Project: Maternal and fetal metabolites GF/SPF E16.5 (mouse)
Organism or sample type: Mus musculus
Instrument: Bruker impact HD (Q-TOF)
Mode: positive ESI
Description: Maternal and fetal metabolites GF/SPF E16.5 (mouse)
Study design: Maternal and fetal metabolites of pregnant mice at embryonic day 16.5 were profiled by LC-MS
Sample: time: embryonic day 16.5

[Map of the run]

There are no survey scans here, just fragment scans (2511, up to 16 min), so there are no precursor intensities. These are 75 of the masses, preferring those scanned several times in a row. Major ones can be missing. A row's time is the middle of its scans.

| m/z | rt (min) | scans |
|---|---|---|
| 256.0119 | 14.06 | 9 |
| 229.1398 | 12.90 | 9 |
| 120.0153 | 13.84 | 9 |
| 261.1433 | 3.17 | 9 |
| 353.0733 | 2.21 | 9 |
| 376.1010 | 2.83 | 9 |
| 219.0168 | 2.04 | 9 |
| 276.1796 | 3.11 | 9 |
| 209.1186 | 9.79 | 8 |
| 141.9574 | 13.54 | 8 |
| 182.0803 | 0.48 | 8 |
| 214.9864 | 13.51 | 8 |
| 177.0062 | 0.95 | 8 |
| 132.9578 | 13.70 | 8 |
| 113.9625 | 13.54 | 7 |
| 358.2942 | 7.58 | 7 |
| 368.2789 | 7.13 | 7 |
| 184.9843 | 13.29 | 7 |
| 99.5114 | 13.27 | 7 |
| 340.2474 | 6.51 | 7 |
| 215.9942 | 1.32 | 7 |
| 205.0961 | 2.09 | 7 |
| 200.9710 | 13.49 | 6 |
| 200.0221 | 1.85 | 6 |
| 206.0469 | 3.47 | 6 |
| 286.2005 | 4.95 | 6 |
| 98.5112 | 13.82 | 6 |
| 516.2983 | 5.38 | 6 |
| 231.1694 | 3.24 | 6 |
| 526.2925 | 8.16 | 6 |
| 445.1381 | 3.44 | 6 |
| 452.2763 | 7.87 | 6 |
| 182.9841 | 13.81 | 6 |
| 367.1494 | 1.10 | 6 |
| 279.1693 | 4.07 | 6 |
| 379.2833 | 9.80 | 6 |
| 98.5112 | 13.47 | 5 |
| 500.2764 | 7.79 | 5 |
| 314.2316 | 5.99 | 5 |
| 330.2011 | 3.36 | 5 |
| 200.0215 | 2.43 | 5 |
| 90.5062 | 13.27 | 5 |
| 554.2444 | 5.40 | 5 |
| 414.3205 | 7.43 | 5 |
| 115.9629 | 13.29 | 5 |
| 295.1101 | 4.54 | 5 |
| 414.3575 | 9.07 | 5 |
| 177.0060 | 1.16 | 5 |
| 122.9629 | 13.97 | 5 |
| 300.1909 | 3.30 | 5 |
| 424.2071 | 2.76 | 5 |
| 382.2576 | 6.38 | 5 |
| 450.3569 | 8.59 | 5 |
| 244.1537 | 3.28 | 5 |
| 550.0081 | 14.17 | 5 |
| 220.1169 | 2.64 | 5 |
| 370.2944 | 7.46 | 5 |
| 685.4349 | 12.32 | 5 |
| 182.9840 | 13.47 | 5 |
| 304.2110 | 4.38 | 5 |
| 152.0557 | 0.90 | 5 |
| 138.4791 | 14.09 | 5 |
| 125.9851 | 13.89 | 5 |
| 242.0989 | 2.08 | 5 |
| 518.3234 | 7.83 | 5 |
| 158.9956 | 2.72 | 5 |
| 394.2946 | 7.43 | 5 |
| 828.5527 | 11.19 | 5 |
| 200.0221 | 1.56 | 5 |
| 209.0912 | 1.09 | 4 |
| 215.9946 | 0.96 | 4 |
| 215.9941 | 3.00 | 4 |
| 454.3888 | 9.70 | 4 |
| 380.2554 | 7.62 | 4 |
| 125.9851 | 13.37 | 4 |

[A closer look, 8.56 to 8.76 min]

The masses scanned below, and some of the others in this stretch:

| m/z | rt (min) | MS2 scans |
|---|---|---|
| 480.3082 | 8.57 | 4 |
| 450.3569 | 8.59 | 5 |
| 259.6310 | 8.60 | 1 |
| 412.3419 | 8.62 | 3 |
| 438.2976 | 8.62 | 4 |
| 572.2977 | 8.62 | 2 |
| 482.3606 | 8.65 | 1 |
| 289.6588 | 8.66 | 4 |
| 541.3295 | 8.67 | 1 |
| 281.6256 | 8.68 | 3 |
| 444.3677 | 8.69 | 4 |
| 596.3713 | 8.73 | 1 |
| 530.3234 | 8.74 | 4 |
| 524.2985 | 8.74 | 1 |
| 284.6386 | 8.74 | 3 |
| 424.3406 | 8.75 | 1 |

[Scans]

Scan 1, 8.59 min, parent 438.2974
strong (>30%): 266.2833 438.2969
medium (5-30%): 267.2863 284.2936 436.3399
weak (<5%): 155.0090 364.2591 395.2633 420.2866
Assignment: Tentative: LPE O-16:1 (C21H44NO6P, [M+H]+).
Fragment ions:
m/z 438.2969 precursor
m/z 420.2866 C21H43NO5P+ loss of H2O
m/z 364.2591 C18H39NO4P+ loss of C3H6O2
m/z 284.2936 C18H38NO+
m/z 266.2833 C18H36N+
m/z 155.0090 C3H8O5P+

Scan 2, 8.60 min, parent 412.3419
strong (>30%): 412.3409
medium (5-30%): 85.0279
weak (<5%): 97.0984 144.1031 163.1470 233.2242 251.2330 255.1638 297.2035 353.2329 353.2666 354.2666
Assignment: Ion formula probably C24H46NO4+.
Fragment ions:
m/z 412.3409 precursor
m/z 353.2666 C21H37O4+ loss of C3H9N
m/z 297.2035 C17H29O4+
m/z 251.2330 C17H31O+
m/z 233.2242 C17H29+
m/z 163.1470 C12H19+
m/z 85.0279 C4H5O2+

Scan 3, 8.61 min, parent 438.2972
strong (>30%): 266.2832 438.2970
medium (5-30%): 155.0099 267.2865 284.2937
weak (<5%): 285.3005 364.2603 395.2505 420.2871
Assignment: Tentative: LPE O-16:1 (C21H44NO6P, [M+H]+).
Fragment ions:
m/z 438.2970 precursor
m/z 420.2871 C21H43NO5P+ loss of H2O
m/z 364.2603 C18H39NO4P+ loss of C3H6O2
m/z 284.2937 C18H38NO+
m/z 266.2832 C18H36N+
m/z 155.0099 C3H8O5P+

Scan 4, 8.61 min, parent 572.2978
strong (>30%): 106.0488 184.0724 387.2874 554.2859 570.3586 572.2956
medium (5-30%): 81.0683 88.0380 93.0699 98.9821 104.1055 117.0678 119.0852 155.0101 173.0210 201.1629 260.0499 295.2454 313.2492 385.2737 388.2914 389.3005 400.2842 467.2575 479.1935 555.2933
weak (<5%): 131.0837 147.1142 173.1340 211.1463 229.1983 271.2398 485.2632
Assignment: Tentatively the lipid LPS 22:5 (C28H46NO9P, [M+H]+).
Fragment ions:
m/z 554.2859 C28H45NO8P+ loss of H2O
m/z 485.2632 C25H42O7P+ loss of C3H5NO2
m/z 400.2842 C25H38NO3+
m/z 389.3005 C25H41O3+
m/z 387.2874 C25H39O3+
m/z 385.2737 C25H37O3+
m/z 313.2492 C22H33O+
m/z 271.2398 C20H31+
m/z 201.1629 C15H21+
m/z 184.0724 C5H15NO4P+
m/z 155.0101 C3H8O5P+
m/z 131.0837 C10H11+
m/z 119.0852 C9H11+
m/z 117.0678 C9H9+
m/z 106.0488 C3H8NO3+
m/z 104.1055 C5H14NO+
m/z 98.9821 H4O4P+
m/z 93.0699 C7H9+
m/z 88.0380 C3H6NO2+
m/z 81.0683 C6H9+

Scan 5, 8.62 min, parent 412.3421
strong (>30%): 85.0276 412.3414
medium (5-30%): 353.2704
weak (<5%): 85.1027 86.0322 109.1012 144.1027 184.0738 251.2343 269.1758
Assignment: Ion formula probably C24H46NO4+. Class: Fatty Acyls.
Fragment ions:
m/z 412.3414 precursor
m/z 251.2343 C17H31O+
m/z 109.1012 C8H13+
m/z 85.0276 C4H5O2+

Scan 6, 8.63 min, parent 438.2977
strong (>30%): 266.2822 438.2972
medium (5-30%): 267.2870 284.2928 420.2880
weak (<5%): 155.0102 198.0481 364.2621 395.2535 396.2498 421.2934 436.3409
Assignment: Likely the lipid LPE O-16:1 (C21H44NO6P, [M+H]+).
Fragment ions:
m/z 438.2972 precursor
m/z 420.2880 C21H43NO5P+ loss of H2O
m/z 396.2498 C18H39NO6P+ loss of C3H6
m/z 395.2535 C19H40O6P+ loss of C2H5N
m/z 364.2621 C18H39NO4P+ loss of C3H6O2
m/z 284.2928 C18H38NO+
m/z 266.2822 C18H36N+
m/z 155.0102 C3H8O5P+

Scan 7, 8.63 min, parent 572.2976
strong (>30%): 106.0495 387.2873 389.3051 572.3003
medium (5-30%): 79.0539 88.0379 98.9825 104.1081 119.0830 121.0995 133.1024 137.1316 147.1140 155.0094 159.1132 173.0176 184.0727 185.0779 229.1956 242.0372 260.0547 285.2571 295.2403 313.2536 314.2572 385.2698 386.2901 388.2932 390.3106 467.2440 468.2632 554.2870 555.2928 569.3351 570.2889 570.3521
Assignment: Tentatively the lipid LPS 22:5 (C28H46NO9P, [M+H]+).
Fragment ions:
m/z 572.3003 precursor
m/z 554.2870 C28H45NO8P+ loss of H2O
m/z 467.2440 C28H35O6+
m/z 389.3051 C25H41O3+
m/z 387.2873 C25H39O3+
m/z 386.2901 C21H40NO5+
m/z 285.2571 C21H33+
m/z 260.0547 C13H10NO5+
m/z 229.1956 C17H25+
m/z 184.0727 C5H15NO4P+
m/z 155.0094 C3H8O5P+
m/z 137.1316 C10H17+
m/z 121.0995 C9H13+
m/z 106.0495 C3H8NO3+
m/z 98.9825 H4O4P+
m/z 88.0379 C3H6NO2+
m/z 79.0539 C6H7+

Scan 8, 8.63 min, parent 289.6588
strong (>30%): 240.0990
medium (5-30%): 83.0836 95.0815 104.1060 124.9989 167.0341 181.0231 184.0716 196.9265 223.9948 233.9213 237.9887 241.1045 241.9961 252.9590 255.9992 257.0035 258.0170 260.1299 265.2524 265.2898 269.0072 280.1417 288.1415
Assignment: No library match. No formula scored well. Small ions: 83.0836 C6H11+.

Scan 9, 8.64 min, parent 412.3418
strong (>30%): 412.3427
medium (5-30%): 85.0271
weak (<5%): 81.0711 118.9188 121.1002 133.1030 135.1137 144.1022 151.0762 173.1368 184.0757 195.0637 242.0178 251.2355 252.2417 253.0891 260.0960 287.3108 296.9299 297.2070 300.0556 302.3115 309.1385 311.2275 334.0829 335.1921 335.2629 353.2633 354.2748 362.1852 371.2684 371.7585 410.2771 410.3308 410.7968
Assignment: CAR 17:1, C24H45NO4, [M+H]+; acylcarnitine by its class-specific fragments.
Fragment ions:
m/z 412.3427 precursor
m/z 353.2633 C21H37O4+ loss of C3H9N
m/z 251.2355 C17H31O+
m/z 144.1022 C7H14NO2+
m/z 121.1002 C9H13+
m/z 85.0271 C4H5O2+

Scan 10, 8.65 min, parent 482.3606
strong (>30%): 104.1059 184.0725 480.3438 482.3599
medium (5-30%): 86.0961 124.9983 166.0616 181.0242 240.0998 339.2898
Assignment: Likely the lipid LPC O-16:0 (C24H52NO6P, [M+H]+).
Fragment ions:
m/z 482.3599 precursor
m/z 339.2898 C21H39O3+
m/z 184.0725 C5H15NO4P+
m/z 181.0242 C5H10O5P+
m/z 166.0616 C5H13NO3P+
m/z 124.9983 C2H6O4P+
m/z 104.1059 C5H14NO+
m/z 86.0961 C5H12N+

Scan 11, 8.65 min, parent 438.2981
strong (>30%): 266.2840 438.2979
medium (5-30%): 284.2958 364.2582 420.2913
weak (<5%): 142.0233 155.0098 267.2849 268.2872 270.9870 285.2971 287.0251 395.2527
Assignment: Tentatively the lipid LPE O-16:1 (C21H44NO6P, [M+H]+). This scan alone may not settle the call.
Fragment ions:
m/z 438.2979 precursor
m/z 395.2527 C19H40O6P+ loss of C2H5N
m/z 364.2582 C18H39NO4P+ loss of C3H6O2
m/z 266.2840 C18H36N+
m/z 155.0098 C3H8O5P+

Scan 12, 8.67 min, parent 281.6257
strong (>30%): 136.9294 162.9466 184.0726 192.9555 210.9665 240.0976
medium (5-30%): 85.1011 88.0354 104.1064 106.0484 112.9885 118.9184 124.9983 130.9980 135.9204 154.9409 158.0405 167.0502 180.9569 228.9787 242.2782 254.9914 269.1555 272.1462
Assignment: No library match. No formula scored well.

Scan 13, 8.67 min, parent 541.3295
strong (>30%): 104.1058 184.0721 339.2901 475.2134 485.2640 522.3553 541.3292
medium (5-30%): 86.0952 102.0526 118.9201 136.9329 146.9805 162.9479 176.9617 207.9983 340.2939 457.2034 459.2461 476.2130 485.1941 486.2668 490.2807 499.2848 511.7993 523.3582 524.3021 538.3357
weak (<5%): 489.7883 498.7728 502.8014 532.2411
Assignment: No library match. No formula scored well. Mass differences fit C4H8 to 485.2640. Small ions: 104.1058 C5H14NO+, 86.0952 C5H12N+.

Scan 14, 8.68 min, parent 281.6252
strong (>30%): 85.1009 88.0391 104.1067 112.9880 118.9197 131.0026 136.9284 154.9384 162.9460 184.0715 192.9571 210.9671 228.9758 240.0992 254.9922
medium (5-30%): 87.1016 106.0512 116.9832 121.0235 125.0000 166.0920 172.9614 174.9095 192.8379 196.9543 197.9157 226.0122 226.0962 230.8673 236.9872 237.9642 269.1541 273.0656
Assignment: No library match. No formula scored well.

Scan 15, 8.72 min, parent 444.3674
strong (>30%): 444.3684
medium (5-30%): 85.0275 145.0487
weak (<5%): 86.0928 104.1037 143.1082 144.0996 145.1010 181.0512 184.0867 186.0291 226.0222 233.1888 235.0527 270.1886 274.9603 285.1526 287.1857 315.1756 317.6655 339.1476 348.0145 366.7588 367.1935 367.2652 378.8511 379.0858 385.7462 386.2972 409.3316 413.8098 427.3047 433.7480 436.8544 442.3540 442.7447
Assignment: Lipid: CAR 18:0;O (C25H49NO5, [M+H]+).
Fragment ions:
m/z 444.3684 precursor
m/z 409.3316 C25H45O4+ loss of H2O + NH3
m/z 287.1857 C15H27O5+
m/z 233.1888 C16H25O+
m/z 145.1010 C11H13+
m/z 145.0487 C6H9O4+
m/z 144.0996 C7H14NO2+
m/z 85.0275 C4H5O2+

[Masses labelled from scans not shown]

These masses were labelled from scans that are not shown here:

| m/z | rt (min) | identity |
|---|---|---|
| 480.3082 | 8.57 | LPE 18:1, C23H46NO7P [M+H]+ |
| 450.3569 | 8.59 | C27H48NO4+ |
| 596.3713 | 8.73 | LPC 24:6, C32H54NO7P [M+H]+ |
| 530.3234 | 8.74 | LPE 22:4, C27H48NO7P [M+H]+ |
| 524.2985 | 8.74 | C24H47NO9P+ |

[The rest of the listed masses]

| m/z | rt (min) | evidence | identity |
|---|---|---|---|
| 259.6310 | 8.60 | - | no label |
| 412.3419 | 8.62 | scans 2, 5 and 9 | CAR 17:1, C24H45NO4 [M+H]+ |
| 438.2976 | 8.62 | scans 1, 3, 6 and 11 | likely LPE O-16:1, C21H44NO6P [M+H]+ |
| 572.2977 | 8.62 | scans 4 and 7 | tentatively LPS 22:5, C28H46NO9P [M+H]+ |
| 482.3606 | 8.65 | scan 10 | likely LPC O-16:0, C24H52NO6P [M+H]+ |
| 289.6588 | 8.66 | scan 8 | no label |
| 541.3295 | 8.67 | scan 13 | no label |
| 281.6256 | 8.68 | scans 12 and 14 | no label |
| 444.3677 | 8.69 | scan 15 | CAR 18:0;O, C25H49NO5 [M+H]+ |
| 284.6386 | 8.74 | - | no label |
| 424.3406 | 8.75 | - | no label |